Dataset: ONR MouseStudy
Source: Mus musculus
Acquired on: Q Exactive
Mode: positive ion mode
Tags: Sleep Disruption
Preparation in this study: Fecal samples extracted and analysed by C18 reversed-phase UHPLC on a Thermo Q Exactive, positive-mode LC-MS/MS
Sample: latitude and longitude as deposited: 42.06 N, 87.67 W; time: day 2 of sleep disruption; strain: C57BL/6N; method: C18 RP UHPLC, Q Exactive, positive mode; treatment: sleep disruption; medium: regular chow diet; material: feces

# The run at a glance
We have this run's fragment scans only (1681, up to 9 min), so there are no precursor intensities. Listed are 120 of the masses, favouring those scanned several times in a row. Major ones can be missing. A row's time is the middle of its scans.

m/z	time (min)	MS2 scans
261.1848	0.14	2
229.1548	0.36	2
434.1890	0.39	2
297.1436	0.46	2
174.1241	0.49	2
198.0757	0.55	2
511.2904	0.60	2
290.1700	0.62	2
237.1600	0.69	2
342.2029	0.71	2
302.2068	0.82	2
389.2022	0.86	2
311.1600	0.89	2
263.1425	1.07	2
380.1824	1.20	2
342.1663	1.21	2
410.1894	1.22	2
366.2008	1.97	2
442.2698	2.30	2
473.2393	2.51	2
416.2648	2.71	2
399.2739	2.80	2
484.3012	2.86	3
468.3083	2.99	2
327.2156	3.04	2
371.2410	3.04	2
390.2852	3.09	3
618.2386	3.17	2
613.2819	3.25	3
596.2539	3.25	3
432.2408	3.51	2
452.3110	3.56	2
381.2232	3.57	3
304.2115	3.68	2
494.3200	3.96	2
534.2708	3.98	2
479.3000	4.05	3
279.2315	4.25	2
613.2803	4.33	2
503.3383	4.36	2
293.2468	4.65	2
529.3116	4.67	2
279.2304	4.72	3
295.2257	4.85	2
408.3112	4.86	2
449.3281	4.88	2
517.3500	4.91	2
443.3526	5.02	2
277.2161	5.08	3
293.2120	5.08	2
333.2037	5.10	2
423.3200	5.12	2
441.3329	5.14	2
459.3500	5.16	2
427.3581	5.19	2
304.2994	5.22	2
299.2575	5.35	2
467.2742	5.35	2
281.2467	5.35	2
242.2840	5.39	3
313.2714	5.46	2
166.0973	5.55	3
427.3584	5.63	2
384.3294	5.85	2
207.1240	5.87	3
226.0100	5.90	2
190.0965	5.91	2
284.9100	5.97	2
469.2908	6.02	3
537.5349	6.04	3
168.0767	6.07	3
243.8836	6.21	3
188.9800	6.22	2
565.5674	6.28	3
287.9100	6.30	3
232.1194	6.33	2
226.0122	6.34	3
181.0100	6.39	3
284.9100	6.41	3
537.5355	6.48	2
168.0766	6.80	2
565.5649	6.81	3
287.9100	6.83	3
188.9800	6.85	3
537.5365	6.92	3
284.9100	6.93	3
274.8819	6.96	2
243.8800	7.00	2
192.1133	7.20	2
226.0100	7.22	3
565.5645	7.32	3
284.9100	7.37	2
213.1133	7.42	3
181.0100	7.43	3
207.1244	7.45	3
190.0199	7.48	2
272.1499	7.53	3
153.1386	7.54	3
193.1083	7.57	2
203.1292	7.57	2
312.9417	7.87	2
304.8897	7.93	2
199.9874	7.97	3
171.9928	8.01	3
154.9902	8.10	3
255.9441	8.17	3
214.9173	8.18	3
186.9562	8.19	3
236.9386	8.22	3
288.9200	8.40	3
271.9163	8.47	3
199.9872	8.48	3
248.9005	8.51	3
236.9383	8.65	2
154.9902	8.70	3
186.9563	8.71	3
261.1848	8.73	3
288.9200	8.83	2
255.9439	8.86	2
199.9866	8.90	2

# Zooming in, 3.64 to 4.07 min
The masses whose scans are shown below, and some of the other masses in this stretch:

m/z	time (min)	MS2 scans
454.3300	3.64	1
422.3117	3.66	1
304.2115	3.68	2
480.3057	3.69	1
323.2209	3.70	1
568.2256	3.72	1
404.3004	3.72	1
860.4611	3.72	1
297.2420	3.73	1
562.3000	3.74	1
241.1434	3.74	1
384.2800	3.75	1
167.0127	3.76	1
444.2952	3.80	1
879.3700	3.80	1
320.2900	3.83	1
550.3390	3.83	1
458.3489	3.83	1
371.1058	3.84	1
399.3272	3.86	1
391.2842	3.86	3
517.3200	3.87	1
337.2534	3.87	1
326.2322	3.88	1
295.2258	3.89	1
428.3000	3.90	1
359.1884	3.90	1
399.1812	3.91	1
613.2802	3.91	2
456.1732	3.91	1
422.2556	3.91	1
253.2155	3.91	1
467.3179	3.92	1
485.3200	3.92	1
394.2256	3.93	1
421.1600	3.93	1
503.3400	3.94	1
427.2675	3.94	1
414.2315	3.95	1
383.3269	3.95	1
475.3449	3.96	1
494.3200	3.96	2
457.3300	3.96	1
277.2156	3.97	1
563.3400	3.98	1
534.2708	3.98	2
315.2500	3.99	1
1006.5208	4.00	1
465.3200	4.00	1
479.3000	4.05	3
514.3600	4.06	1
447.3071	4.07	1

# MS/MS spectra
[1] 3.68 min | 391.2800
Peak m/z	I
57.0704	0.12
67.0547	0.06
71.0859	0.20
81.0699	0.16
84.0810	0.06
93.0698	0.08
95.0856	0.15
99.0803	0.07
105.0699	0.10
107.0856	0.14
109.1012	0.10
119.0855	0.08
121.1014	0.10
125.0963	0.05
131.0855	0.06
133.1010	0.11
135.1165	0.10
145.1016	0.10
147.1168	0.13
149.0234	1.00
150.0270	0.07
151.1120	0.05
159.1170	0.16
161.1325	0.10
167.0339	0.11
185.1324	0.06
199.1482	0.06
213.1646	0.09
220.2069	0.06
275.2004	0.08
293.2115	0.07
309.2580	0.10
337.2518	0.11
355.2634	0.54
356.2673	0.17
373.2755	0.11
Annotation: Low-mass fragments fit 161.1325 C12H17+, 159.1170 C12H15+, 147.1168 C11H15+, 145.1016 C11H13+, 135.1165 C10H15+, 133.1010 C10H13+, 131.0855 C10H11+, 121.1014 C9H13+, 119.0855 C9H11+, 109.1012 C8H13+, 107.0856 C8H11+, 105.0699 C8H9+, 95.0856 C7H11+, 93.0698 C7H9+, 84.0810 C5H10N+, 81.0699 C6H9+, 71.0859 C5H11+, 67.0547 C5H7+, 57.0704 C4H9+. No confident formula. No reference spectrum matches.

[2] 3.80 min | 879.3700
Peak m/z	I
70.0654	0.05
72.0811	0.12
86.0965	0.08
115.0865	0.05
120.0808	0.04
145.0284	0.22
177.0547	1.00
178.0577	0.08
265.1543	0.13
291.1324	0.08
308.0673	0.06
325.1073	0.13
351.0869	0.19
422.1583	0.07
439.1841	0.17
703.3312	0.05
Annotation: Low-mass fragments fit 86.0965 C5H12N+, 72.0811 C4H10N+, 70.0654 C4H8N+. No confident formula. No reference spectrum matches.

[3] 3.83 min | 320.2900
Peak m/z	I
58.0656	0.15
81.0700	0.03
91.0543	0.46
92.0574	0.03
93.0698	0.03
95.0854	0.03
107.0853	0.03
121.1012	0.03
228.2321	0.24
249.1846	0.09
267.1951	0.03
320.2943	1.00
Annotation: Low-mass fragments fit 107.0853 C8H11+, 95.0854 C7H11+, 93.0698 C7H9+, 91.0543 C7H7+, 81.0700 C6H9+, 58.0656 C3H8N+. No confident formula. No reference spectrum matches.

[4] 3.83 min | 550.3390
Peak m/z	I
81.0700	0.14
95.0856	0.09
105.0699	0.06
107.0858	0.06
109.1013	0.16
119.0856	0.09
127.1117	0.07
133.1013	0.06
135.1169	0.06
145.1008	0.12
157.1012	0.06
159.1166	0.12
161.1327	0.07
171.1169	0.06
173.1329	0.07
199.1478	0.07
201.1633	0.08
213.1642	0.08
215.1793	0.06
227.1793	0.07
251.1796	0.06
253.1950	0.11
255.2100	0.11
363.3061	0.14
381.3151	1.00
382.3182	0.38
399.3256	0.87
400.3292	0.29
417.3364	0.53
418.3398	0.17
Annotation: Ion C27H52NO8S+, likely [M+NH4]+ of C27H48O8S; structure open.

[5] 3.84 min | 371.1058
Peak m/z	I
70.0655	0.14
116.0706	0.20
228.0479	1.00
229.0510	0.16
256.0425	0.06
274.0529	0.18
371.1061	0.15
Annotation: The ion is C19H19N2O4S+. Estimated probability 0.97.
Fragment ions: 371.1061: C19H19N2O4S+ (precursor) | 274.0529: C14H12NO3S+ loss of C5H7NO | 256.0425: C14H10NO2S+ | 228.0479: C13H10NOS+ | 116.0706: C5H10NO2+ | 70.0655: C4H8N+

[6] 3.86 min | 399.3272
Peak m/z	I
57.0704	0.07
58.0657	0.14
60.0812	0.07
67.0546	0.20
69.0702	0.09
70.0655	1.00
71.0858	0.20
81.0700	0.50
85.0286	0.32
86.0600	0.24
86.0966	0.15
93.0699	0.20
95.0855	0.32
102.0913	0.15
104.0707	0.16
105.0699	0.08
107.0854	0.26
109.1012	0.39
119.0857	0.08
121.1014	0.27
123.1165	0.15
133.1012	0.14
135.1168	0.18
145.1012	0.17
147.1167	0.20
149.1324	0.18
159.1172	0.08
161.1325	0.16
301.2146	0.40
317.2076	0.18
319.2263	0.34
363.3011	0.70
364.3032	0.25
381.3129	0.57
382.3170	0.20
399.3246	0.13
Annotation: Low-mass fragments fit 161.1325 C12H17+, 159.1172 C12H15+, 149.1324 C11H17+, 147.1167 C11H15+, 145.1012 C11H13+, 135.1168 C10H15+, 133.1012 C10H13+, 123.1165 C9H15+, 121.1014 C9H13+, 119.0857 C9H11+, 109.1012 C8H13+, 107.0854 C8H11+, 105.0699 C8H9+, 104.0707 C4H10NO2+, 95.0855 C7H11+, 93.0699 C7H9+, 86.0966 C5H12N+, 86.0600 C4H8NO+, 85.0286 C4H5O2+, 81.0700 C6H9+, 71.0858 C5H11+, 70.0655 C4H8N+, 69.0702 C5H9+, 67.0546 C5H7+, 60.0812 C3H10N+, 58.0657 C3H8N+, 57.0704 C4H9+. No confident formula. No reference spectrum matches.

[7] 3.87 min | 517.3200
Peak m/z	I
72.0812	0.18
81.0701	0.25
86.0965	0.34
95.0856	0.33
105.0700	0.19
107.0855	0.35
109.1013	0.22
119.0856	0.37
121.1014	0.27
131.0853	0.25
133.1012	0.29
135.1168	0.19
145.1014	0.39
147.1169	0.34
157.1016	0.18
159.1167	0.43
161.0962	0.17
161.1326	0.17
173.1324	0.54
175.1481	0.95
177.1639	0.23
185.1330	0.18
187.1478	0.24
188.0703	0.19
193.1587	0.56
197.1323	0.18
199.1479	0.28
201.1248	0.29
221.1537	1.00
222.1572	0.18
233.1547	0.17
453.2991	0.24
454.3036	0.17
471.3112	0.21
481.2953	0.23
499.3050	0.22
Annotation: Low-mass fragments fit 173.1324 C13H17+, 161.1326 C12H17+, 159.1167 C12H15+, 157.1016 C12H13+, 147.1169 C11H15+, 145.1014 C11H13+, 135.1168 C10H15+, 133.1012 C10H13+, 131.0853 C10H11+, 121.1014 C9H13+, 119.0856 C9H11+, 109.1013 C8H13+, 107.0855 C8H11+, 105.0700 C8H9+, 95.0856 C7H11+, 86.0965 C5H12N+, 81.0701 C6H9+, 72.0812 C4H10N+. No confident formula. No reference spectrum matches.

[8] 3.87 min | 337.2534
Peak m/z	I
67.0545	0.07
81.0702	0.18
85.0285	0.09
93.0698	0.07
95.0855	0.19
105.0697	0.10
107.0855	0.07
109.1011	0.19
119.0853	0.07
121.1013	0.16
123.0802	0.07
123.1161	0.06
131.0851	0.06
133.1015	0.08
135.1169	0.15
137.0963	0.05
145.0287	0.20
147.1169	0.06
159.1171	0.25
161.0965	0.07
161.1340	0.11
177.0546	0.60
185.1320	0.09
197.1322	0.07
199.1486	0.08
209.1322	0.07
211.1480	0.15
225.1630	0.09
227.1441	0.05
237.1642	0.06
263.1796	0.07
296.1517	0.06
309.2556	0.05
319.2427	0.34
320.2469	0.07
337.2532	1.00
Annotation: Tentative composition C24H33O+. A better scan would help confirm this. Estimated probability 0.78.
Fragment ions: 337.2532: C24H33O+ (precursor) | 319.2427: C24H31+ loss of H2O | 309.2556: C23H33+ loss of CO | 263.1796: C20H23+ loss of C4H10O | 237.1642: C18H21+ | 227.1441: C16H19O+ | 225.1630: C17H21+ | 211.1480: C16H19+ | 209.1322: C16H17+ | 199.1486: C15H19+ | 197.1322: C15H17+ | 185.1320: C14H17+ | 161.0965: C11H13O+ | 159.1171: C12H15+ | 147.1169: C11H15+ | 137.0963: C9H13O+ | 135.1169: C10H15+ | 133.1015: C10H13+ | 131.0851: C10H11+ | 123.1161: C9H15+ | 123.0802: C8H11O+ | 121.1013: C9H13+ | 119.0853: C9H11+ | 109.1011: C8H13+ | 107.0855: C8H11+ | 105.0697: C8H9+ | 95.0855: C7H11+ | 93.0698: C7H9+ | 81.0702: C6H9+ | 67.0545: C5H7+

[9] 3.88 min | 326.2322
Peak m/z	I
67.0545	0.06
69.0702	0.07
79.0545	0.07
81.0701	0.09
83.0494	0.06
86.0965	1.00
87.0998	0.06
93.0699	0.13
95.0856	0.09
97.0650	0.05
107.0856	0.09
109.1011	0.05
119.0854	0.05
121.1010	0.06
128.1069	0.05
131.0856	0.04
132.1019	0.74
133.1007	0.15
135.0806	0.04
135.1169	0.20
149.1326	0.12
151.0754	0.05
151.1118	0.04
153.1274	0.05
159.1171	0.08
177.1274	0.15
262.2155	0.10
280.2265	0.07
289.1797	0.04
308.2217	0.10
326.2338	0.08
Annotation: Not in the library, but it fragments like JA-L-Ile (CCC=CCC1C(=O)CCC1CC(=O)NC(C(=O)O)C(C)CC) offset by +2.0157 = +H2. That gives C18H31NO4 ([M+H]+). The scaffold is a hypothesis.
Fragment ions: 326.2338: C18H32NO4+ (precursor) | 308.2217: C18H30NO3+ loss of H2O | 280.2265: C17H30NO2+ loss of CH2O2 | 262.2155: C17H28NO+ loss of CH2O2 + H2O | 177.1274: C12H17O+ | 153.1274: C10H17O+ | 151.1118: C10H15O+ | 149.1326: C11H17+ | 135.1169: C10H15+ | 133.1007: C10H13+ | 132.1019: C6H14NO2+ | 131.0856: C10H11+ | 128.1069: C7H14NO+ | 121.1010: C9H13+ | 119.0854: C9H11+ | 109.1011: C8H13+ | 107.0856: C8H11+ | 97.0650: C6H9O+ | 95.0856: C7H11+ | 93.0699: C7H9+ | 86.0965: C5H12N+ | 83.0494: C5H7O+ | 81.0701: C6H9+ | 79.0545: C6H7+ | 69.0702: C5H9+ | 67.0545: C5H7+

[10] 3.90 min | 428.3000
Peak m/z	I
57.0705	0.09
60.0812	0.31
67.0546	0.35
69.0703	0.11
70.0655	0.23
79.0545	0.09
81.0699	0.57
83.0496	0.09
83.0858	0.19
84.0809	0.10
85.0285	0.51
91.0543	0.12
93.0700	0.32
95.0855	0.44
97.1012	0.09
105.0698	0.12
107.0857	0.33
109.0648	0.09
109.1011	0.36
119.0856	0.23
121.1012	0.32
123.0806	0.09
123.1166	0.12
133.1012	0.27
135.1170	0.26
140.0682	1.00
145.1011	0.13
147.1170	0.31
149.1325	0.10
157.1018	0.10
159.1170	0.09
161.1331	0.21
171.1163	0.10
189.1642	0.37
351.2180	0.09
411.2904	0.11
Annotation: Level 3: CAR 16:2;O2 | C23H41NO6 | [M+H]+.
Fragment ions: 351.2180: C20H31O5+ | 189.1642: C14H21+ | 171.1163: C13H15+ | 161.1331: C12H17+ | 159.1170: C12H15+ | 157.1018: C12H13+ | 149.1325: C11H17+ | 147.1170: C11H15+ | 145.1011: C11H13+ | 135.1170: C10H15+ | 133.1012: C10H13+ | 123.1166: C9H15+ | 123.0806: C8H11O+ | 121.1012: C9H13+ | 119.0856: C9H11+ | 109.1011: C8H13+ | 109.0648: C7H9O+ | 107.0857: C8H11+ | 105.0698: C8H9+ | 97.1012: C7H13+ | 95.0855: C7H11+ | 93.0700: C7H9+ | 91.0543: C7H7+ | 85.0285: C4H5O2+ | 84.0809: C5H10N+ | 83.0858: C6H11+ | 83.0496: C5H7O+ | 81.0699: C6H9+ | 79.0545: C6H7+ | 70.0655: C4H8N+ | 69.0703: C5H9+ | 67.0546: C5H7+ | 60.0812: C3H10N+ | 57.0705: C4H9+

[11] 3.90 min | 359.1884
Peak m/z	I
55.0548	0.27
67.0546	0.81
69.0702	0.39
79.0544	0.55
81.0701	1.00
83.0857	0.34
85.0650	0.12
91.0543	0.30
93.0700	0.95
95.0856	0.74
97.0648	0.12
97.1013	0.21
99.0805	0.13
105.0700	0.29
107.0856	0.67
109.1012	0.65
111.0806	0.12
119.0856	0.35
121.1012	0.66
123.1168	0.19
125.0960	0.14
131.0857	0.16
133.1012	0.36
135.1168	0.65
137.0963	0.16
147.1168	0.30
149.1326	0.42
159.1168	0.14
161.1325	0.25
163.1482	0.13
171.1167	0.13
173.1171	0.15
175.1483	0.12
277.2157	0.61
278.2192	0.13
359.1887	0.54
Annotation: Low-mass fragments fit 171.1167 C13H15+, 163.1482 C12H19+, 161.1325 C12H17+, 159.1168 C12H15+, 149.1326 C11H17+, 147.1168 C11H15+, 135.1168 C10H15+, 133.1012 C10H13+, 131.0857 C10H11+, 123.1168 C9H15+, 121.1012 C9H13+, 119.0856 C9H11+, 109.1012 C8H13+, 107.0856 C8H11+, 105.0700 C8H9+, 97.1013 C7H13+, 95.0856 C7H11+, 93.0700 C7H9+, 91.0543 C7H7+, 83.0857 C6H11+, 81.0701 C6H9+, 79.0544 C6H7+, 69.0702 C5H9+, 67.0546 C5H7+, 55.0548 C4H7+. Formula candidates: C18H31O5S+ 0.26. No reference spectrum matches.

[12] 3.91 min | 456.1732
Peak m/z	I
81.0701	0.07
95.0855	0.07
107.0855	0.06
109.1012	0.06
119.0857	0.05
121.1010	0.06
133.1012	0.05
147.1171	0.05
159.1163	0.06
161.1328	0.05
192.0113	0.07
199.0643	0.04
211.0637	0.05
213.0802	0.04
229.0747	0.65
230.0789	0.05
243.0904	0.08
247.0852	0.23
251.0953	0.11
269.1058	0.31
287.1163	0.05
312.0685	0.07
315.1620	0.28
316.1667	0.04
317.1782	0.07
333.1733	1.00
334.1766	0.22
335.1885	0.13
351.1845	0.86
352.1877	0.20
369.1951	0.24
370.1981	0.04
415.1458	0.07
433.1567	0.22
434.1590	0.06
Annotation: Low-mass fragments fit 159.1163 C12H15+, 121.1010 C9H13+, 119.0857 C9H11+, 109.1012 C8H13+, 107.0855 C8H11+, 95.0855 C7H11+, 81.0701 C6H9+. No confident formula. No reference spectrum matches.

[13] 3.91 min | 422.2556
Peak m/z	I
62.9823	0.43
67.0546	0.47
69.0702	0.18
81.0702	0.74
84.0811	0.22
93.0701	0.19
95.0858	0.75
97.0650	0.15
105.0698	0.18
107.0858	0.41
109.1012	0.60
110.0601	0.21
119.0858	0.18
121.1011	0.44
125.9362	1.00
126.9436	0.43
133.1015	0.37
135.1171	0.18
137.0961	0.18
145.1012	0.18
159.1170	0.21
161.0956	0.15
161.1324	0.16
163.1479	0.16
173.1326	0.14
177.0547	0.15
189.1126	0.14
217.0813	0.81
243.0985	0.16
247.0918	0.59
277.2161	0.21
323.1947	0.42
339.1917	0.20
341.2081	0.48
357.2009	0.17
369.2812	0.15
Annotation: Low-mass fragments fit 173.1326 C13H17+, 163.1479 C12H19+, 161.1324 C12H17+, 159.1170 C12H15+, 145.1012 C11H13+, 135.1171 C10H15+, 133.1015 C10H13+, 121.1011 C9H13+, 119.0858 C9H11+, 109.1012 C8H13+, 107.0858 C8H11+, 105.0698 C8H9+, 95.0858 C7H11+, 93.0701 C7H9+, 84.0811 C5H10N+, 81.0702 C6H9+, 69.0702 C5H9+, 67.0546 C5H7+. No confident formula. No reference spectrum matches.

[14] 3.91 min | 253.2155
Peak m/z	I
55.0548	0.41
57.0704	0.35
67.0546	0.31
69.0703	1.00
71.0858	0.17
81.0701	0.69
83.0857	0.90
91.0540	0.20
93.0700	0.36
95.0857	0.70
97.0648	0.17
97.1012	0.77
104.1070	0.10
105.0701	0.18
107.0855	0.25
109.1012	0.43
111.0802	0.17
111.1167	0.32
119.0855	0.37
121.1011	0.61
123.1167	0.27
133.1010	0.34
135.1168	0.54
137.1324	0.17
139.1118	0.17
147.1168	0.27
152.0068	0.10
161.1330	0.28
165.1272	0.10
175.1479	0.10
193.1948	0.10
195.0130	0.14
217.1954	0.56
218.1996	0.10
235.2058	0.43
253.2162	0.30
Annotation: The ion is C16H29O2+. Estimated probability 1.00. Class: Fatty Acyls.
Fragment ions: 253.2162: C16H29O2+ (precursor) | 235.2058: C16H27O+ loss of H2O | 217.1954: C16H25+ loss of 2 H2O | 193.1948: C14H25+ loss of C2H4O2 | 175.1479: C13H19+ | 165.1272: C11H17O+ loss of C5H12O | 139.1118: C9H15O+ | 137.1324: C10H17+ | 135.1168: C10H15+ | 133.1010: C10H13+ | 123.1167: C9H15+ | 121.1011: C9H13+ | 119.0855: C9H11+ | 111.1167: C8H15+ | 111.0802: C7H11O+ | 109.1012: C8H13+ | 107.0855: C8H11+ | 105.0701: C8H9+ | 97.1012: C7H13+ | 97.0648: C6H9O+ | 95.0857: C7H11+ | 93.0700: C7H9+ | 91.0540: C7H7+ | 83.0857: C6H11+ | 81.0701: C6H9+ | 71.0858: C5H11+ | 69.0703: C5H9+ | 67.0546: C5H7+ | 57.0704: C4H9+ | 55.0548: C4H7+

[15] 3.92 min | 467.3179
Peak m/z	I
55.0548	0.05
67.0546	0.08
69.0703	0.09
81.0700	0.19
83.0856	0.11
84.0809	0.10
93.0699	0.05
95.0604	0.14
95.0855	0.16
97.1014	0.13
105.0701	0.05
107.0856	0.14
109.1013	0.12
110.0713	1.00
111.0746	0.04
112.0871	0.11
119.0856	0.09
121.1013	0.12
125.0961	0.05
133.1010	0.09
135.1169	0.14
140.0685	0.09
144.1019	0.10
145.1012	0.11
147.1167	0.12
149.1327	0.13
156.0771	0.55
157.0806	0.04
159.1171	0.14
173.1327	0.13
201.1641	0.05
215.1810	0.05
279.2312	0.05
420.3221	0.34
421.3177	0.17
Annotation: Tentative composition C30H43O4+. A better scan would help confirm this. Estimated probability 0.87.
Fragment ions: 279.2312: C18H31O2+ | 215.1810: C16H23+ | 201.1641: C15H21+ | 173.1327: C13H17+ | 159.1171: C12H15+ | 149.1327: C11H17+ | 147.1167: C11H15+ | 145.1012: C11H13+ | 135.1169: C10H15+ | 133.1010: C10H13+ | 125.0961: C8H13O+ | 121.1013: C9H13+ | 119.0856: C9H11+ | 109.1013: C8H13+ | 107.0856: C8H11+ | 105.0701: C8H9+ | 97.1014: C7H13+ | 95.0855: C7H11+ | 93.0699: C7H9+ | 83.0856: C6H11+ | 81.0700: C6H9+ | 69.0703: C5H9+ | 67.0546: C5H7+ | 55.0548: C4H7+

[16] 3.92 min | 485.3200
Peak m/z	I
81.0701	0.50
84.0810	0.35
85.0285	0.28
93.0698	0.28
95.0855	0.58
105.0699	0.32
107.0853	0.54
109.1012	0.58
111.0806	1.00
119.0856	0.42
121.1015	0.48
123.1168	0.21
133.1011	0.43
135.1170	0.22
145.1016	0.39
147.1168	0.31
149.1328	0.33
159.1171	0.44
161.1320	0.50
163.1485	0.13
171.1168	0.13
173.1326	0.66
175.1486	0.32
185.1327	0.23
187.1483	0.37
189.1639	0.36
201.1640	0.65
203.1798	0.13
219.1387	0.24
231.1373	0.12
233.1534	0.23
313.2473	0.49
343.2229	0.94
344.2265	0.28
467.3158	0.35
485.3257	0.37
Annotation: Low-mass fragments fit 173.1326 C13H17+, 171.1168 C13H15+, 163.1485 C12H19+, 161.1320 C12H17+, 159.1171 C12H15+, 149.1328 C11H17+, 147.1168 C11H15+, 145.1016 C11H13+, 135.1170 C10H15+, 133.1011 C10H13+, 123.1168 C9H15+, 121.1015 C9H13+, 119.0856 C9H11+, 109.1012 C8H13+, 107.0853 C8H11+, 105.0699 C8H9+, 95.0855 C7H11+, 93.0698 C7H9+, 85.0285 C4H5O2+, 84.0810 C5H10N+, 81.0701 C6H9+. No confident formula. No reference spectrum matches.

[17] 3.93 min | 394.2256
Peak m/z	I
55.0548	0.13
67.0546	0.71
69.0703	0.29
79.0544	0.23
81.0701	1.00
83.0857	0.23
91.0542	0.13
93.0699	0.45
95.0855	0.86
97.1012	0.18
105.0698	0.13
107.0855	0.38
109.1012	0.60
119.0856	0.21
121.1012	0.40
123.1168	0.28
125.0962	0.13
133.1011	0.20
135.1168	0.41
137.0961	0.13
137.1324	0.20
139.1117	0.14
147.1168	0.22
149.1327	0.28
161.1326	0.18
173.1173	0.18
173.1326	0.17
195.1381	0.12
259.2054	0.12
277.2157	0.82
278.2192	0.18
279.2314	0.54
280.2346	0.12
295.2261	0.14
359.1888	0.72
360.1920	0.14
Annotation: Ion C18H36NO6S+, likely [M+NH4]+ of C18H32O6S; structure open. Estimated probability 0.91. Class: Fatty Acyls.
Fragment ions: 359.1888: C18H31O5S+ loss of H2O + NH3 | 295.2261: C18H31O3+ | 195.1381: C12H19O2+ | 173.1326: C13H17+ | 173.1173: C9H17O3+ | 161.1326: C12H17+ | 149.1327: C11H17+ | 147.1168: C11H15+ | 139.1117: C9H15O+ | 137.1324: C10H17+ | 137.0961: C9H13O+ | 135.1168: C10H15+ | 133.1011: C10H13+ | 125.0962: C8H13O+ | 123.1168: C9H15+ | 121.1012: C9H13+ | 119.0856: C9H11+ | 109.1012: C8H13+ | 107.0855: C8H11+ | 105.0698: C8H9+ | 97.1012: C7H13+ | 95.0855: C7H11+ | 93.0699: C7H9+ | 91.0542: C7H7+ | 83.0857: C6H11+ | 81.0701: C6H9+ | 79.0544: C6H7+ | 69.0703: C5H9+ | 67.0546: C5H7+ | 55.0548: C4H7+

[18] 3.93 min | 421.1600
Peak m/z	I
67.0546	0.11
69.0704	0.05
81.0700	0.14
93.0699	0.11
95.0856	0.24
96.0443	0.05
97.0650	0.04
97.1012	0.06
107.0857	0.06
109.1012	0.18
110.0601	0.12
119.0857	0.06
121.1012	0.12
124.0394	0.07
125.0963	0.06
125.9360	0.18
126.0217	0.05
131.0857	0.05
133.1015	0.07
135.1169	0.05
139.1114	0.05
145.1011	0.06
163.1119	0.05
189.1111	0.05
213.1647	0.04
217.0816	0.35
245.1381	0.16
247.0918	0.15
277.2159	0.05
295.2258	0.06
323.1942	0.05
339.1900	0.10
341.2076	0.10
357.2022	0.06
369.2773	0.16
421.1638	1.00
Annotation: Elutes with scan 17, and the two masses fit one molecule, C18H32O6S, as [M+NH4]+ there and [M+2Na-H]+ here. From this scan alone: Low-mass fragments fit 145.1011 C11H13+, 135.1169 C10H15+, 133.1015 C10H13+, 131.0857 C10H11+, 121.1012 C9H13+, 119.0857 C9H11+, 109.1012 C8H13+, 107.0857 C8H11+, 97.1012 C7H13+, 95.0856 C7H11+, 93.0699 C7H9+, 81.0700 C6H9+, 69.0704 C5H9+, 67.0546 C5H7+. Formula candidates: C20H25N2O8+ 0.22. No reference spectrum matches.

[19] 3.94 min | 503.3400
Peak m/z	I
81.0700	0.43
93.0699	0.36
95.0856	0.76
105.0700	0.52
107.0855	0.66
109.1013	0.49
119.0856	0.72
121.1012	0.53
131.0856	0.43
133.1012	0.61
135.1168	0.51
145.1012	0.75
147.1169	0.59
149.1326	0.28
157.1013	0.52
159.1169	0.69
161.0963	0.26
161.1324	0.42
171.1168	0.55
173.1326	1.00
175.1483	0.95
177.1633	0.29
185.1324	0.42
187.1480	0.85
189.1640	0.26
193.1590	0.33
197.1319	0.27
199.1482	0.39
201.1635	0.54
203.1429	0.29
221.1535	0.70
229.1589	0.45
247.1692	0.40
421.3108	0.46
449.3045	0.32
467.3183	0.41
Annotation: Tentative: ilexgeninA (C30H46O6, [M+H]+), C12(C)CCC3(C(=O)O)CCC(C)C(C)(O)C3C1=CCC1C3(C)CCC(O)C(C)(C(=O)O)C3CCC12C, or a close isomer.
Fragment ions: 467.3183: C30H43O4+ loss of 2 H2O | 421.3108: C29H41O2+ | 247.1692: C16H23O2+ | 221.1535: C14H21O2+ | 201.1635: C15H21+ | 199.1482: C15H19+ | 193.1590: C13H21O+ | 189.1640: C14H21+ | 187.1480: C14H19+ | 185.1324: C14H17+ | 177.1633: C13H21+ | 175.1483: C13H19+ | 173.1326: C13H17+ | 171.1168: C13H15+ | 161.1324: C12H17+ | 159.1169: C12H15+ | 157.1013: C12H13+ | 149.1326: C11H17+ | 147.1169: C11H15+ | 145.1012: C11H13+ | 135.1168: C10H15+ | 133.1012: C10H13+ | 131.0856: C10H11+ | 121.1012: C9H13+ | 119.0856: C9H11+ | 109.1013: C8H13+ | 107.0855: C8H11+ | 105.0700: C8H9+ | 95.0856: C7H11+ | 93.0699: C7H9+ | 81.0700: C6H9+

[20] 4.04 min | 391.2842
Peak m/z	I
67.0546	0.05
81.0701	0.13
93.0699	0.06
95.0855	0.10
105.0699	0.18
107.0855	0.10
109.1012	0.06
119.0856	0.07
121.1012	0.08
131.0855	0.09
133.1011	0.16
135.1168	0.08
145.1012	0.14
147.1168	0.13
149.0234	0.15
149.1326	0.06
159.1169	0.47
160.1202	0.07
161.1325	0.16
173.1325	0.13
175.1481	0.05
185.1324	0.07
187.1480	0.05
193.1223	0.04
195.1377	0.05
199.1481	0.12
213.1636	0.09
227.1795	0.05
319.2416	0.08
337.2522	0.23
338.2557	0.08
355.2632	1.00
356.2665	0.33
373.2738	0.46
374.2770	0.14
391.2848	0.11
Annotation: Likely cholic acid, CC(CCC(=O)O)C1CCC2C3C(O)CC4CC(O)CCC4(C)C3CC(O)C12C or a close isomer (C24H40O5, [M+H-H2O]+). Estimated probability 0.74.
Fragment ions: 391.2848: C24H39O4+ (precursor) | 373.2738: C24H37O3+ loss of H2O | 355.2632: C24H35O2+ loss of 2 H2O | 337.2522: C24H33O+ loss of 3 H2O | 319.2416: C24H31+ | 227.1795: C17H23+ | 213.1636: C16H21+ | 199.1481: C15H19+ | 195.1377: C12H19O2+ | 193.1223: C12H17O2+ | 187.1480: C14H19+ | 185.1324: C14H17+ | 175.1481: C13H19+ | 173.1325: C13H17+ | 161.1325: C12H17+ | 159.1169: C12H15+ | 149.1326: C11H17+ | 149.0234: C8H5O3+ | 147.1168: C11H15+ | 145.1012: C11H13+ | 135.1168: C10H15+ | 133.1011: C10H13+ | 131.0855: C10H11+ | 121.1012: C9H13+ | 119.0856: C9H11+ | 109.1012: C8H13+ | 107.0855: C8H11+ | 105.0699: C8H9+ | 95.0855: C7H11+ | 93.0699: C7H9+ | 81.0701: C6H9+ | 67.0546: C5H7+
Structure candidates, most likely first: cholic acid, CC(CCC(=O)O)C1CCC2C3C(O)CC4CC(O)CCC4(C)C3CC(O)C12C as [M+H-H2O]+ (35%) | CC(CCC(=O)O)C1CCC2C3CCC4CC(O)CCC4(C)C34OC4CC12C as [M+H]+ (4%) | 3beta-Hydroxy-11-oxo-5beta-cholan-24-oic Acid, CC(CCC(=O)O)C1CCC2C3CCC4CC(O)CCC4(C)C3C(=O)CC12C as [M+H]+ (4%) | CC(CCC(=O)O)C1CCC2C3C(O)CC4CC(O)CCC4(C)C3C(O)CC12C as [M+H-H2O]+ (4%) | 3alpha,12alpha,15alpha-Trihydroxy-5beta-cholan-24-oic Acid, CC(CCC(=O)O)C1CC(O)C2C3CCC4CC(O)CCC4(C)C3CC(O)C12C as [M+H-H2O]+ (4%) | not listed (49%)

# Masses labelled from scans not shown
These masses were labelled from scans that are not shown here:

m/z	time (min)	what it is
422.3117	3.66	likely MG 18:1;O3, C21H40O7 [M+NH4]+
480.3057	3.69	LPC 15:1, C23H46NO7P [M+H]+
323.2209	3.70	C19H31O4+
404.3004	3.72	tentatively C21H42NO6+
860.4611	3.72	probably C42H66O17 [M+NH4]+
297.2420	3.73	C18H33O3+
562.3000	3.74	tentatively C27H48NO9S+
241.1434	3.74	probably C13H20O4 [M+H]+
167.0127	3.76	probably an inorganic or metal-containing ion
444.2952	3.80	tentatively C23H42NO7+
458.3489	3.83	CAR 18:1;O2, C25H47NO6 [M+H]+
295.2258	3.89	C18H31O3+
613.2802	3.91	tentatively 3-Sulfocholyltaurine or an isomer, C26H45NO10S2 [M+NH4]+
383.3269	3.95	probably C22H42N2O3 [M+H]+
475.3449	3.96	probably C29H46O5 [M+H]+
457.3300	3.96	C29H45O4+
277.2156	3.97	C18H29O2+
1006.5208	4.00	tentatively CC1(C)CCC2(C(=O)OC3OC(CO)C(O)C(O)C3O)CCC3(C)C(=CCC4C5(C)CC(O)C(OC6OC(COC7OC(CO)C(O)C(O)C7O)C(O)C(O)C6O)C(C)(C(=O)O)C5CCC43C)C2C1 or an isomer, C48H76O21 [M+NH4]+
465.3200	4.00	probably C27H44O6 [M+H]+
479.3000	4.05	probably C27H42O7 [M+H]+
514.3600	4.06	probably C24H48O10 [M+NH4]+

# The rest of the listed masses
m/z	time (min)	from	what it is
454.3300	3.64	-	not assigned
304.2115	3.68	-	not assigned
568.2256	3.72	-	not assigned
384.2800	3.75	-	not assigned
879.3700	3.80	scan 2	not assigned
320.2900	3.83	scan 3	not assigned
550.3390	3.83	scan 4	probably C27H48O8S [M+NH4]+
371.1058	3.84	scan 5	C19H19N2O4S+
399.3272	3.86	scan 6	not assigned
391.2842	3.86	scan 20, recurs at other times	likely cholic acid or an isomer, C24H40O5 [M+H-H2O]+ (perhaps background, or a peak's tail)
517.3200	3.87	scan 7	not assigned
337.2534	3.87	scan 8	tentatively C24H33O+
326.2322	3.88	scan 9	probably C18H31NO4 [M+H]+
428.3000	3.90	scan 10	CAR 16:2;O2, C23H41NO6 [M+H]+
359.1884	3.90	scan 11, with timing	probably [M+H-H2O]+ of the molecule that gives 394.2256 (C18H32O6S)
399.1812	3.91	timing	probably [M+Na]+ of the molecule that gives 394.2256 (C18H32O6S)
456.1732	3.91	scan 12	not assigned
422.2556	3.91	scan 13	not assigned
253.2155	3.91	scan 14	C16H29O2+
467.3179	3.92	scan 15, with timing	probably [M+H-2H2O]+ of the molecule that gives 503.3400 (tentatively ilexgeninA or an isomer)
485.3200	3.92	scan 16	not assigned
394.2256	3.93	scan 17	probably C18H32O6S [M+NH4]+
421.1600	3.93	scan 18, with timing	probably [M+2Na-H]+ of the molecule that gives 394.2256 (C18H32O6S)
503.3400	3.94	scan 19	tentatively ilexgeninA or an isomer, C30H46O6 [M+H]+
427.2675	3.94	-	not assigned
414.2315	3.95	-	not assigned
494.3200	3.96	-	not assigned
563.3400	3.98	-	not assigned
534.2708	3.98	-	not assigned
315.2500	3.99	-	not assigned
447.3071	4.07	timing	probably [M+H-H2O]+ of the molecule that gives 465.3200 (C27H44O6)

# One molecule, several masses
- At 3.93 min, 4 masses probably come from one molecule, C18H32O6S: 394.2256 [M+NH4]+, 399.1812 [M+Na]+, 359.1884 [M+H-H2O]+ and 421.1600 [M+2Na-H]+.
- At 3.94 min, 2 masses probably come from one molecule, tentatively ilexgeninA or an isomer (C30H46O6): 503.3400 [M+H]+ and 467.3179 [M+H-2H2O]+.
- At 4.00 min, 2 masses probably come from one molecule, C27H44O6: 465.3200 [M+H]+ and 447.3071 [M+H-H2O]+.